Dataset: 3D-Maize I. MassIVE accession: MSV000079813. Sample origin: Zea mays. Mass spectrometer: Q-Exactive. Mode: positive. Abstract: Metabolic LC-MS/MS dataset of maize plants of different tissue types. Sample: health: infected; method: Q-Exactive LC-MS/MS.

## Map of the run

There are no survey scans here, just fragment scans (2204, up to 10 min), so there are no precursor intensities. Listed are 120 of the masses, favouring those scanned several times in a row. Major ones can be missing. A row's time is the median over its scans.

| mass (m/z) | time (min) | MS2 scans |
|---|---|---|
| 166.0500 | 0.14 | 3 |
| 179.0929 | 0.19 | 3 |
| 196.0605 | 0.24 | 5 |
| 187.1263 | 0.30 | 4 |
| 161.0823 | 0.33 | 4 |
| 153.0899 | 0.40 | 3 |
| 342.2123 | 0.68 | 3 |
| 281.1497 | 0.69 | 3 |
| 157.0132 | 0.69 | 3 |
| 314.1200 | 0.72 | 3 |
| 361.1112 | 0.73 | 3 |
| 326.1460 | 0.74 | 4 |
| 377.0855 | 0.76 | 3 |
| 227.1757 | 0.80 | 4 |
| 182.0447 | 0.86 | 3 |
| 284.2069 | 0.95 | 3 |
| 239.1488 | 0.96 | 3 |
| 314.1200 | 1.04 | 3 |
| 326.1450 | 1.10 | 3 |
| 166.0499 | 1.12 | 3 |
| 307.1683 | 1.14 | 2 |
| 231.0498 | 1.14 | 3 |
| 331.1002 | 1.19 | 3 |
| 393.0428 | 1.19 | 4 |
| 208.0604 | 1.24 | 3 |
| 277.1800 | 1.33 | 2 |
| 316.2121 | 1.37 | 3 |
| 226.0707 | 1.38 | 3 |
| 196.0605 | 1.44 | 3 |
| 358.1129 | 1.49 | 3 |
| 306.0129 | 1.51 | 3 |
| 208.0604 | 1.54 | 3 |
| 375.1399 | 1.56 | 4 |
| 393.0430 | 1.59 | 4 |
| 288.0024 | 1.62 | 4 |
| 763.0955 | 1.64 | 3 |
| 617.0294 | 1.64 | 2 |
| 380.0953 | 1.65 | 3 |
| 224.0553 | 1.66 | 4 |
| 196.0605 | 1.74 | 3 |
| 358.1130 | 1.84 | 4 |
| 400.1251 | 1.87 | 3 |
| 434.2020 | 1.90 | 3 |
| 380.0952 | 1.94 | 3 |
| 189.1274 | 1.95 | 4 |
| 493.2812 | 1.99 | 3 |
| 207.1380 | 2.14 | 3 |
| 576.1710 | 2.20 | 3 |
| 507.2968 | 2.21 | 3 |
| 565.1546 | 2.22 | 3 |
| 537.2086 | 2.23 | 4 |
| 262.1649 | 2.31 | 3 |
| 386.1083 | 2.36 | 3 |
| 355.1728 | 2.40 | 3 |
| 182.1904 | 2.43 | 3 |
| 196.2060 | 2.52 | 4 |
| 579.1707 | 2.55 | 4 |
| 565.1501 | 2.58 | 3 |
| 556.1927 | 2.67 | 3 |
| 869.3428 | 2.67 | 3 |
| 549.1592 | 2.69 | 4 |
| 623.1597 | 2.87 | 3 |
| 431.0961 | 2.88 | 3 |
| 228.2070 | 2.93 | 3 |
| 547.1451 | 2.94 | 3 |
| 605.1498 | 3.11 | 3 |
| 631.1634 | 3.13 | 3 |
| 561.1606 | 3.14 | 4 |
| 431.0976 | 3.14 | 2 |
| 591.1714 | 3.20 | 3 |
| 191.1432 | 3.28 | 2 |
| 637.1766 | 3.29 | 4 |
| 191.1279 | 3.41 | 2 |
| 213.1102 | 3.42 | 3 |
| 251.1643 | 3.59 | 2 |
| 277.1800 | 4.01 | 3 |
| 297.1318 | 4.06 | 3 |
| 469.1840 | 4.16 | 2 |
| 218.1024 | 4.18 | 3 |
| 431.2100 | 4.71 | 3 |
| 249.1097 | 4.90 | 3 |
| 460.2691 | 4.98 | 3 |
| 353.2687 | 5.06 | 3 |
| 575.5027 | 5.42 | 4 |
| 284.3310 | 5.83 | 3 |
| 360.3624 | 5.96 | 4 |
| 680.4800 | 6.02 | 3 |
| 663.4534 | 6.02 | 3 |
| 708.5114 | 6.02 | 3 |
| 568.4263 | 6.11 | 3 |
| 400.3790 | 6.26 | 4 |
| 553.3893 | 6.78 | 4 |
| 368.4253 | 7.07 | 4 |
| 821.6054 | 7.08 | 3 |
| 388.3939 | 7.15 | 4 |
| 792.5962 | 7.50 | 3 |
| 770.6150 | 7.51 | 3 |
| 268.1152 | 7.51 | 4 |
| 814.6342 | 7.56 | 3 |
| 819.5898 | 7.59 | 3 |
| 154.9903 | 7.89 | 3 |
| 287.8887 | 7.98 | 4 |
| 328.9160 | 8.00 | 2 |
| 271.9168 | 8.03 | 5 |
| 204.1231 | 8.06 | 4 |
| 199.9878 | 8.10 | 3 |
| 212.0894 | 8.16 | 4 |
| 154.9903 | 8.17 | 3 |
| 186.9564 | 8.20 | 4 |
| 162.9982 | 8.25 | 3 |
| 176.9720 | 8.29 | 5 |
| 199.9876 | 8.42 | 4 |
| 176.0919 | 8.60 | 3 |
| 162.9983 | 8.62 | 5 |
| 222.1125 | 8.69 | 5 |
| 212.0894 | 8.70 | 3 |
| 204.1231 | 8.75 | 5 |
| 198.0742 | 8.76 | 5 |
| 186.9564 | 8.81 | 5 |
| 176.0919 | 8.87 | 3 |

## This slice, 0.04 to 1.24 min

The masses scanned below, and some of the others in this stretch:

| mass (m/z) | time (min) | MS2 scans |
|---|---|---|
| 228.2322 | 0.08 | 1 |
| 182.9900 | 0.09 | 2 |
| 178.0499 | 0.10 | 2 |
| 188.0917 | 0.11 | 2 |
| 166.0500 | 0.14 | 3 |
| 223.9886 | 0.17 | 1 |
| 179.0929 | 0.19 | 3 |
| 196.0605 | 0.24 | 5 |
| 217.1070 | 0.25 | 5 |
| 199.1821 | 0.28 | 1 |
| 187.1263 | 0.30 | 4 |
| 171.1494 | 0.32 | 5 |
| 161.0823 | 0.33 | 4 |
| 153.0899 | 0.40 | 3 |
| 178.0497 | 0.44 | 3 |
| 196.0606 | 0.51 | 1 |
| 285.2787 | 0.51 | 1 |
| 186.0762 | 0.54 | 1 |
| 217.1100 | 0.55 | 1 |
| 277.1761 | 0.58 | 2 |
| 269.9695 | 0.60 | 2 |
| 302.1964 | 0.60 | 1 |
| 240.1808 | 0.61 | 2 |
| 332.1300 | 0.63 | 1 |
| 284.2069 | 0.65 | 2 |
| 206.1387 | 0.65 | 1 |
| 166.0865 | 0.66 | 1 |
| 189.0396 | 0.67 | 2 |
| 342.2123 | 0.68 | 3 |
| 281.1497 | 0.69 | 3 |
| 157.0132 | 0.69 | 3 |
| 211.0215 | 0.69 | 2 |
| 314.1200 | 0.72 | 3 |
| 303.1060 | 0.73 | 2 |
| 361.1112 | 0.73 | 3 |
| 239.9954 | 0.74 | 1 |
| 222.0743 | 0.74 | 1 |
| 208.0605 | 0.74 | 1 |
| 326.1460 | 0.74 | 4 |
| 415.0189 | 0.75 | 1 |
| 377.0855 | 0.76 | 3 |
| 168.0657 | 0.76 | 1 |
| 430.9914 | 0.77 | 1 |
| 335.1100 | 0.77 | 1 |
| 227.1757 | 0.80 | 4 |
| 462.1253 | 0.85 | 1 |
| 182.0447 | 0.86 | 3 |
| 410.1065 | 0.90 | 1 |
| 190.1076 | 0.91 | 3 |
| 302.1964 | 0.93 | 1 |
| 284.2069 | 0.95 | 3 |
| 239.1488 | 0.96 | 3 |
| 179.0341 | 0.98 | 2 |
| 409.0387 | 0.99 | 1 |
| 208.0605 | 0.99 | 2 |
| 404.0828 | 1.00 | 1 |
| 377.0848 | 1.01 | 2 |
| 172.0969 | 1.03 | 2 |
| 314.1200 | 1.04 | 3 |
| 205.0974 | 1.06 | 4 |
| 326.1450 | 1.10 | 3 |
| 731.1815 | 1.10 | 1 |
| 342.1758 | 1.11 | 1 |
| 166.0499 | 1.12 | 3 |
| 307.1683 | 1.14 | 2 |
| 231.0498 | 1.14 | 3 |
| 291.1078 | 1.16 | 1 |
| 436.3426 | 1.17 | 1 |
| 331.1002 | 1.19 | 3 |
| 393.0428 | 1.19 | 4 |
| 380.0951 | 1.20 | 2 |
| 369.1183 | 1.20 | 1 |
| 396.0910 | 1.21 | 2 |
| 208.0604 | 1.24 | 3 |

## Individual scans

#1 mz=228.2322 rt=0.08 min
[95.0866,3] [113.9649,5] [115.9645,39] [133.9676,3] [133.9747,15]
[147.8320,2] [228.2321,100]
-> Best ion formula, uncertain: C14H30NO+. A better scan would help confirm this.

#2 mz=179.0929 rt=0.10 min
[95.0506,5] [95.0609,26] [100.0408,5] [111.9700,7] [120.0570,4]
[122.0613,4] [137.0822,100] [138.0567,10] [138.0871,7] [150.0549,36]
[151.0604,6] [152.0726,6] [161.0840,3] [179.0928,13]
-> Losses from the precursor: C2H2O to 137.0822. Best ion formula, uncertain: C8H11N4O+. Estimated probability 0.71.

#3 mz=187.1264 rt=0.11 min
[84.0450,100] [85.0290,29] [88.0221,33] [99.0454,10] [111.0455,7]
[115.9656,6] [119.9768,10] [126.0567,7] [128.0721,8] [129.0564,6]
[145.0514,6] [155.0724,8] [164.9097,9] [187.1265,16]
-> Best ion formula, uncertain: C9H19N2S+. This spectrum alone may not be enough to confirm it. Some main peaks are unassigned, so the spectrum may be mixed.

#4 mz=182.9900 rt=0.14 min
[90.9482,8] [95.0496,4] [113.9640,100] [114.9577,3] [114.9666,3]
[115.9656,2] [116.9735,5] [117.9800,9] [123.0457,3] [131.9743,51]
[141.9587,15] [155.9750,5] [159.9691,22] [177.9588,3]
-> Likely inorganic or metal-containing ion. Estimated probability 0.80.

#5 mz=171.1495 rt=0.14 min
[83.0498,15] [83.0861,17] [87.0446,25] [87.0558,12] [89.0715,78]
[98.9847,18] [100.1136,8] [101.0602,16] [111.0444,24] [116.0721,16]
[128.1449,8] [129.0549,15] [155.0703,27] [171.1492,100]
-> Losses from the precursor: HNCO to 128.1449. Best ion formula, uncertain: C9H19N2O+.

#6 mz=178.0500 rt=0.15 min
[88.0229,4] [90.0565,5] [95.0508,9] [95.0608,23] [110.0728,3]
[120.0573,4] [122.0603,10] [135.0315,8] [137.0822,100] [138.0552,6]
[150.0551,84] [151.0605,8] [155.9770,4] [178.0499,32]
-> Losses from the precursor: CO to 150.0551. Best ion formula, uncertain: C9H8NO3+. Some main peaks are unassigned, so the spectrum may be mixed.

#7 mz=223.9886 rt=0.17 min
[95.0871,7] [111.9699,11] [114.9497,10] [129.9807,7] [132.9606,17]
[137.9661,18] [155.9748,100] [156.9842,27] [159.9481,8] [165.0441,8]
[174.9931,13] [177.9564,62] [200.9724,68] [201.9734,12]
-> Likely inorganic or metal-containing ion. Estimated probability 0.80.

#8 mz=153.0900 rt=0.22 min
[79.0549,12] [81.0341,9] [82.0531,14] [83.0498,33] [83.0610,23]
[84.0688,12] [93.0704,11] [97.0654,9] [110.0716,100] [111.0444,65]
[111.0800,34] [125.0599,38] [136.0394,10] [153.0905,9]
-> Losses from the precursor: C2H4 to 125.0599, C2H2O to 111.0800, C3H6 to 111.0444. Small ions: 125.0599 C7H9O2+, 111.0444 C6H7O2+, 83.0610 C4H7N2+, 83.0498 C5H7O+, 79.0549 C6H7+.

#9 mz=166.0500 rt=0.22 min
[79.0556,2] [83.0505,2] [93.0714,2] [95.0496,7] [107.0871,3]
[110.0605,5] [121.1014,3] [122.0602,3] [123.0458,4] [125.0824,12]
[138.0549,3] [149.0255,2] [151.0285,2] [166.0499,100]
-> Losses from the precursor: CO to 138.0549, CO2 to 122.0602. Ion C8H8NO3+, likely [M+H]+ of C8H7NO3; structure open.

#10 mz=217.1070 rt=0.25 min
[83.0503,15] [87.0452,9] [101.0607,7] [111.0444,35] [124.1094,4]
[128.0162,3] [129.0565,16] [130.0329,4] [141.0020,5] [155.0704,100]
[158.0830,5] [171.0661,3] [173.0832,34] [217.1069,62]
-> Best ion formula, uncertain: C9H14N4NaO+. A better scan would help confirm this.

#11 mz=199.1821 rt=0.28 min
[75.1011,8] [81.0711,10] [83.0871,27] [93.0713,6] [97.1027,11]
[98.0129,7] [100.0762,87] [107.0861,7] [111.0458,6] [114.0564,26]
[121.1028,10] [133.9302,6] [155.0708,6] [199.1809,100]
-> Best ion formula, uncertain: C11H23N2O+. Estimated probability 0.64.

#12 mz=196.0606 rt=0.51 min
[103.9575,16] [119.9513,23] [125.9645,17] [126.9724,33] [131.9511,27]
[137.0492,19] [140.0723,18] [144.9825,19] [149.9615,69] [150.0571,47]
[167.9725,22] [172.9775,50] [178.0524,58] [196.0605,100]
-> The ion is C9H10NO4+. Some main peaks are unassigned, so the spectrum may be mixed.

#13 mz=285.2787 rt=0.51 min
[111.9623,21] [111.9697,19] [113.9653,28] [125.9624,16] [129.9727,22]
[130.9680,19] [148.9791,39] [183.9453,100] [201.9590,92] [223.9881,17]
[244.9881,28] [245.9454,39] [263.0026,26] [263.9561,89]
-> The ion is C18H37O2+. A better scan would help confirm this. Some main peaks are unassigned, so the spectrum may be mixed.

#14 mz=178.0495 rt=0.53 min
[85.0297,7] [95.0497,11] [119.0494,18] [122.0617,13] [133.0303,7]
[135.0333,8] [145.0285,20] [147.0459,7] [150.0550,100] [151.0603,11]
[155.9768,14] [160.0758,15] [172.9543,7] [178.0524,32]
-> Losses from the precursor: CO to 150.0550. Ion C9H8NO3+, likely [M+H]+ of C9H7NO3; structure open. A better scan would help confirm this. Estimated probability 0.77.
Candidates for C9H7NO3 [M+H]+, with the chance of each: 5-Methoxyisatin, COc1ccc2c(c1)C(=O)C(=O)N2: 0.19; none of these: 0.81

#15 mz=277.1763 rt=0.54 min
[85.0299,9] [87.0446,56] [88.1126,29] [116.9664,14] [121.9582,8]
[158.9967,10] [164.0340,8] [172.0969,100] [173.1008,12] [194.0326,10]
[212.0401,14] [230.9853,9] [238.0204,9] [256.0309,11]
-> Best ion formula, uncertain: C12H25N2O5+. A better scan would help confirm this. Estimated probability 0.88.

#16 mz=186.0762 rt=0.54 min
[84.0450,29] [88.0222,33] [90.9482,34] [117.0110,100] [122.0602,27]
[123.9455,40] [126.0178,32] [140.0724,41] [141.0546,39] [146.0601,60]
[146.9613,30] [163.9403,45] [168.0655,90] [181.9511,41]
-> Losses from the precursor: H2O to 168.0655, CH3NO to 141.0546, CH2O2 + H2O to 122.0602. The ion is C8H12NO4+. Some main peaks are unassigned, so the spectrum may be mixed.

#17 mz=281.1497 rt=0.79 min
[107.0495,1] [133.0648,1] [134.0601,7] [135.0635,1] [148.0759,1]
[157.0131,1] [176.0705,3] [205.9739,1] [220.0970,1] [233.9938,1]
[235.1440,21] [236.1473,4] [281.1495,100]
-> Best ion formula, uncertain: C14H21N2O4+. Estimated probability 0.90.
Candidates for C14H20N2O4 [M+H]+, with the chance of each: CCC(C)C(N=Cc1c(CO)cnc(C)c1O)C(=O)O: 0.17; Val-Tyr, CC(C)C(N)C(=O)NC(Cc1ccc(O)cc1)C(=O)O: 0.03; none of these: 0.80

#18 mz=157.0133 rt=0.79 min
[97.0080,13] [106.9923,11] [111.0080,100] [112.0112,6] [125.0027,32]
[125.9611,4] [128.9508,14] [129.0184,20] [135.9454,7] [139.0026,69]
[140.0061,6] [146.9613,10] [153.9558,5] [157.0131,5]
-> The ion is C6H5O5+. Estimated probability 1.00.

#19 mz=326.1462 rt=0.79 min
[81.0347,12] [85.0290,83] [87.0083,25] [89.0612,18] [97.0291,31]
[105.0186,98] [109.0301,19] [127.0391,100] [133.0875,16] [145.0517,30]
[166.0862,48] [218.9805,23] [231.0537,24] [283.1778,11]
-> The ion is C12H24NO9+. Estimated probability 1.00. Class: Organooxygen compounds.

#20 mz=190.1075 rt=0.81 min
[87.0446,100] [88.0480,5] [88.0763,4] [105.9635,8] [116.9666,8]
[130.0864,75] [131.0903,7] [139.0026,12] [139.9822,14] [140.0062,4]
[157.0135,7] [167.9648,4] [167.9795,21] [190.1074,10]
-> The ion is C8H16NO4+. Estimated probability 1.00. Class: Carboxylic acids and derivatives.

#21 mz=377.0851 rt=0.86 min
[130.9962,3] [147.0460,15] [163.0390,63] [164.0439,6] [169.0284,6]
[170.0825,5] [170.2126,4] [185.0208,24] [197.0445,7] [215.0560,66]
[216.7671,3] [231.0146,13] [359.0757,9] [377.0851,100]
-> [M+Na]+ of C16H18O9. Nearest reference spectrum Chlorogenic Acid, c1c(C=CC(=O)OC2CC(O)(C(=O)O)CC(O)C2O)ccc(O)c1O; the fit is partial, so an isomer is as likely. Belongs to Organic oxygen compounds / Organooxygen compounds.

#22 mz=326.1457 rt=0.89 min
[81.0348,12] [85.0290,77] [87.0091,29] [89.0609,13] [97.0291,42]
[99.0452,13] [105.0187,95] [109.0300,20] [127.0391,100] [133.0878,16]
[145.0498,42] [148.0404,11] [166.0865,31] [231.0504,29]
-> The ion is C12H24NO9+. Estimated probability 1.00. Class: Organooxygen compounds.

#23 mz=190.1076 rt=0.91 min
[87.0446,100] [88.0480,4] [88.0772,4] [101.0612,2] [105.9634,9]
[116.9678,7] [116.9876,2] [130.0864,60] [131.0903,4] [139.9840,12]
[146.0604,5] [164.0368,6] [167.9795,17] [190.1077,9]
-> The ion is C8H16NO4+. Estimated probability 1.00. Class: Carboxylic acids and derivatives.

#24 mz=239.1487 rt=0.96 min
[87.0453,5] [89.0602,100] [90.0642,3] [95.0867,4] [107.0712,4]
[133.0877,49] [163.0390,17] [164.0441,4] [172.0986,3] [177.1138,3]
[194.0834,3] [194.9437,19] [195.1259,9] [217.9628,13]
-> The ion is C10H23O6+. Estimated probability 1.00. Class: Organooxygen compounds. May be an in-source fragment.

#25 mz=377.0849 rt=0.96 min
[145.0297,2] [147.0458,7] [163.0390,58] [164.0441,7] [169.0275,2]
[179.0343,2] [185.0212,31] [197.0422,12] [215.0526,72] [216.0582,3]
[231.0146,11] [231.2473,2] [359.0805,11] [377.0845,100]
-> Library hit: Chlorogenic Acid; C16H18O9; [M+Na]+; O=C(C=Cc1ccc(O)c(O)c1)OC1CC(O)(C(=O)O)CC(O)C1O.

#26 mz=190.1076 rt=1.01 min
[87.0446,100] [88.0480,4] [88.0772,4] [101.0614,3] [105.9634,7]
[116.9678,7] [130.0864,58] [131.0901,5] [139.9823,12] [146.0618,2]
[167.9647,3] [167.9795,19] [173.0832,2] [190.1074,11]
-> The ion is C8H16NO4+. Estimated probability 1.00. Class: Carboxylic acids and derivatives.

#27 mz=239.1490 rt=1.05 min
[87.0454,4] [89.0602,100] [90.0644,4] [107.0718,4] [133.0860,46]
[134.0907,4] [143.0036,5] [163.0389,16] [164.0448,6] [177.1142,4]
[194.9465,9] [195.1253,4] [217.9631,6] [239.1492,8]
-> The ion is C10H23O6+. Estimated probability 1.00. Class: Organooxygen compounds. May be an in-source fragment.

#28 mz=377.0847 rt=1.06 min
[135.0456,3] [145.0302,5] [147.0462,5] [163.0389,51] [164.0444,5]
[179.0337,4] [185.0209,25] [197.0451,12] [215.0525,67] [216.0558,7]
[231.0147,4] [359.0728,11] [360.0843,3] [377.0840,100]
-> [M+Na]+, C16H18O9, O=C(C=Cc1ccc(O)c(O)c1)OC1CC(O)(C(=O)O)CC(O)C1O, Chlorogenic Acid [level 2] Ambiguous: Cryptochlorogenic acid (O=C(C=Cc1ccc(O)c(O)c1)OC1C(O)CC(O)(C(=O)O)CC1O) fits too.

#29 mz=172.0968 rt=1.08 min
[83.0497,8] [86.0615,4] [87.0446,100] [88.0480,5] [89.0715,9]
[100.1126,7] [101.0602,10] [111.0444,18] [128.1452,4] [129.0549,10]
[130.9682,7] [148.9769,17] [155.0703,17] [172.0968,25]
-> The ion is C8H14NO3+. Estimated probability 0.99.

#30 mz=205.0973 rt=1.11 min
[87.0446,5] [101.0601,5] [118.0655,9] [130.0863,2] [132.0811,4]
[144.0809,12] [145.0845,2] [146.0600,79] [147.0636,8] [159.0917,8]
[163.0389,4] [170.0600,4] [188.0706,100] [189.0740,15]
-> Level 2: Tryptophan | C11H12N2O2 | [M+H]+ | NC(Cc1c[nH]c2ccccc12)C(=O)O Ambiguous: O=C(O)CNCc1c[nH]c2ccccc12 fits too.

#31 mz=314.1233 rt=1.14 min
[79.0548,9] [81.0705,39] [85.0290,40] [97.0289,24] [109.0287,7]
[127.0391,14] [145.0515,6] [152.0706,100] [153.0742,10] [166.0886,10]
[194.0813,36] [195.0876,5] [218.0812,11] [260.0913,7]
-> Ion C14H20NO7+, likely [M+H]+ of C14H19NO7; structure open. Estimated probability 0.91.
Candidates for C14H19NO7 [M+H]+, with the chance of each: O=C1C2CC=CCC2C(=O)N1C1OC(CO)C(O)C(O)C1O (in silico): 0.20; none of these: 0.80

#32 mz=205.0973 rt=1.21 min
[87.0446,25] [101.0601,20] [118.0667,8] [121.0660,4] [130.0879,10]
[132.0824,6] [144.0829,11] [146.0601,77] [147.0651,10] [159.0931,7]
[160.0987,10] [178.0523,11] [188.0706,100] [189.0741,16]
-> Losses from the precursor: NH3 to 188.0706. [M+H]+ of C11H12N2O2, probably Tryptophan, NC(Cc1c[nH]c2ccccc12)C(=O)O. Estimated probability 0.82. Class: Indoles and derivatives. A better scan would help confirm this.
Candidates for C11H12N2O2 [M+H]+, with the chance of each: Tryptophan, NC(Cc1c[nH]c2ccccc12)C(=O)O: 0.82; none of these: 0.18

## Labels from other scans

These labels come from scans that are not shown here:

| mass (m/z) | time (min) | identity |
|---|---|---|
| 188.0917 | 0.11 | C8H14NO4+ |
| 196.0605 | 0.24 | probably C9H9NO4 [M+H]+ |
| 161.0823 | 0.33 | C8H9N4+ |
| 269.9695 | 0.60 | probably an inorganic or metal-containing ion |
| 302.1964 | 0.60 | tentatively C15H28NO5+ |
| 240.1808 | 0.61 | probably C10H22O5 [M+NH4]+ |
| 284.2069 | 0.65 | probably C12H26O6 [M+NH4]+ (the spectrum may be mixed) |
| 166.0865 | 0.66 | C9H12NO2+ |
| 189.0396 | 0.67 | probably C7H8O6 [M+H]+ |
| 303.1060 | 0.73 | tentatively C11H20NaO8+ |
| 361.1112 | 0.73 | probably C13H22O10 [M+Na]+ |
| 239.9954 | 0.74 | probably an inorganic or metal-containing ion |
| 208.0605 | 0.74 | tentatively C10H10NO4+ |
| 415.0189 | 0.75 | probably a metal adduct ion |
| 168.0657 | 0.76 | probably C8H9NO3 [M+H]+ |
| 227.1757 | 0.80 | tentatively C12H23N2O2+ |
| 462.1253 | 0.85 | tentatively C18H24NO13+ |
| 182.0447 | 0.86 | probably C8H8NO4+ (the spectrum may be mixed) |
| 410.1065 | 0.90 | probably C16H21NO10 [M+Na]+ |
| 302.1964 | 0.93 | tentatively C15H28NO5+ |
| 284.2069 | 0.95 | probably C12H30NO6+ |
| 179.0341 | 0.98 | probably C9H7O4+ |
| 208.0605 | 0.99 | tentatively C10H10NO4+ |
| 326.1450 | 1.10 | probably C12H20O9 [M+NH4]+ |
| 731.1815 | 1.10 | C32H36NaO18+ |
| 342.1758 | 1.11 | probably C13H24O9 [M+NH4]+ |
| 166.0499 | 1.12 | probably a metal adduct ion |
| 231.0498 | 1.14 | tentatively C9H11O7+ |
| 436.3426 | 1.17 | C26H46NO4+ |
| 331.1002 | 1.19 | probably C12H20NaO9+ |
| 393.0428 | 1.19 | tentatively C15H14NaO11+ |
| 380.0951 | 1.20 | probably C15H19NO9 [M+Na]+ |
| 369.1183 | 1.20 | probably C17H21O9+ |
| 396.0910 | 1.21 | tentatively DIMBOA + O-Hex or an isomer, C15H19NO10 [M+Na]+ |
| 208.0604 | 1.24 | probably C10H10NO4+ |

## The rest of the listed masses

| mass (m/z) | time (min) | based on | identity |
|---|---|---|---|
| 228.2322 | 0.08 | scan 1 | tentatively C14H30NO+ |
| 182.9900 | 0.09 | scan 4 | probably an inorganic or metal-containing ion |
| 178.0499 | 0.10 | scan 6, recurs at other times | tentatively C9H8NO3+ (the spectrum may be mixed) (perhaps background, or a peak's tail) |
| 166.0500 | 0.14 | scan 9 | probably C8H7NO3 [M+H]+ |
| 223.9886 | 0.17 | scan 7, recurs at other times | probably an inorganic or metal-containing ion (perhaps background, or a peak's tail) |
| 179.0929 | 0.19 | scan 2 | tentatively C8H11N4O+ |
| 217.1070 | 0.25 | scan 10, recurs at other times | tentatively C9H14N4NaO+ (perhaps background, or a peak's tail) |
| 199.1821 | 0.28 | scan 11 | tentatively C11H23N2O+ |
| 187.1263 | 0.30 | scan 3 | tentatively C9H19N2S+ (the spectrum may be mixed) |
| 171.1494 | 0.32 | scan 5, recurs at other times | tentatively C9H19N2O+ (perhaps background, or a peak's tail) |
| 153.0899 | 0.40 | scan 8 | not assigned |
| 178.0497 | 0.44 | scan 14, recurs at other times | probably C9H7NO3 [M+H]+ (perhaps background, or a peak's tail) |
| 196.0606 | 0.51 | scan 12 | probably C9H10NO4+ (the spectrum may be mixed) |
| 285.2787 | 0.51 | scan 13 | probably C18H37O2+ (the spectrum may be mixed) |
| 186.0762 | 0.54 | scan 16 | probably C8H12NO4+ (the spectrum may be mixed) |
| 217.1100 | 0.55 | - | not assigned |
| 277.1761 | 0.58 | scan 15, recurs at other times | tentatively C12H25N2O5+ (perhaps background, or a peak's tail) |
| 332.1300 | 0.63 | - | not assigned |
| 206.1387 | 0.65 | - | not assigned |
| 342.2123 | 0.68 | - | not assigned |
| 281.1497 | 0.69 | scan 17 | tentatively C14H21N2O4+ |
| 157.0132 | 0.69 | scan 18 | C6H5O5+ |
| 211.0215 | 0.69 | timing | probably [M+Na]+ of the molecule that gives 189.0396 (C7H8O6) |
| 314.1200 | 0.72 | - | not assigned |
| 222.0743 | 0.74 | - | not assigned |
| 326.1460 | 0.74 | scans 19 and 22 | C12H24NO9+ |
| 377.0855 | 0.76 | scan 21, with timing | tentatively Chlorogenic Acid or an isomer, C16H18O9 [M+Na]+, though it may just be [M+K]+ of the molecule that gives 361.1112 (C13H22O10) |
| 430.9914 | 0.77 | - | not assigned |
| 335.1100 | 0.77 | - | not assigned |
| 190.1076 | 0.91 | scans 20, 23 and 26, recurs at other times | C8H16NO4+ (perhaps background, or a peak's tail) |
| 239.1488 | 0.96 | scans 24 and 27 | C10H23O6+ |
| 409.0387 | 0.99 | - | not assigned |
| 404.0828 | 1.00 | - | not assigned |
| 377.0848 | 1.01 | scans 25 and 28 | putatively Chlorogenic Acid, C16H18O9 [M+Na]+ |
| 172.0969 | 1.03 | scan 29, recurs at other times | C8H14NO3+ (perhaps background, or a peak's tail) |
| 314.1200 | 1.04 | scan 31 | probably C14H19NO7 [M+H]+ |
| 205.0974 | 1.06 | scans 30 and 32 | putatively Tryptophan or an isomer, C11H12N2O2 [M+H]+ |
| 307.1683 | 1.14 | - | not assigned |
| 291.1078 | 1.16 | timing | probably [M+H-H2O]+ of the molecule that gives 326.1450 (C12H20O9) |

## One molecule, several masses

- At 0.67 min, 2 masses probably come from one molecule, C7H8O6: 189.0396 [M+H]+ and 211.0215 [M+Na]+.
- At 1.10 min, 2 masses probably come from one molecule, C12H20O9: 326.1450 [M+NH4]+ and 291.1078 [M+H-H2O]+.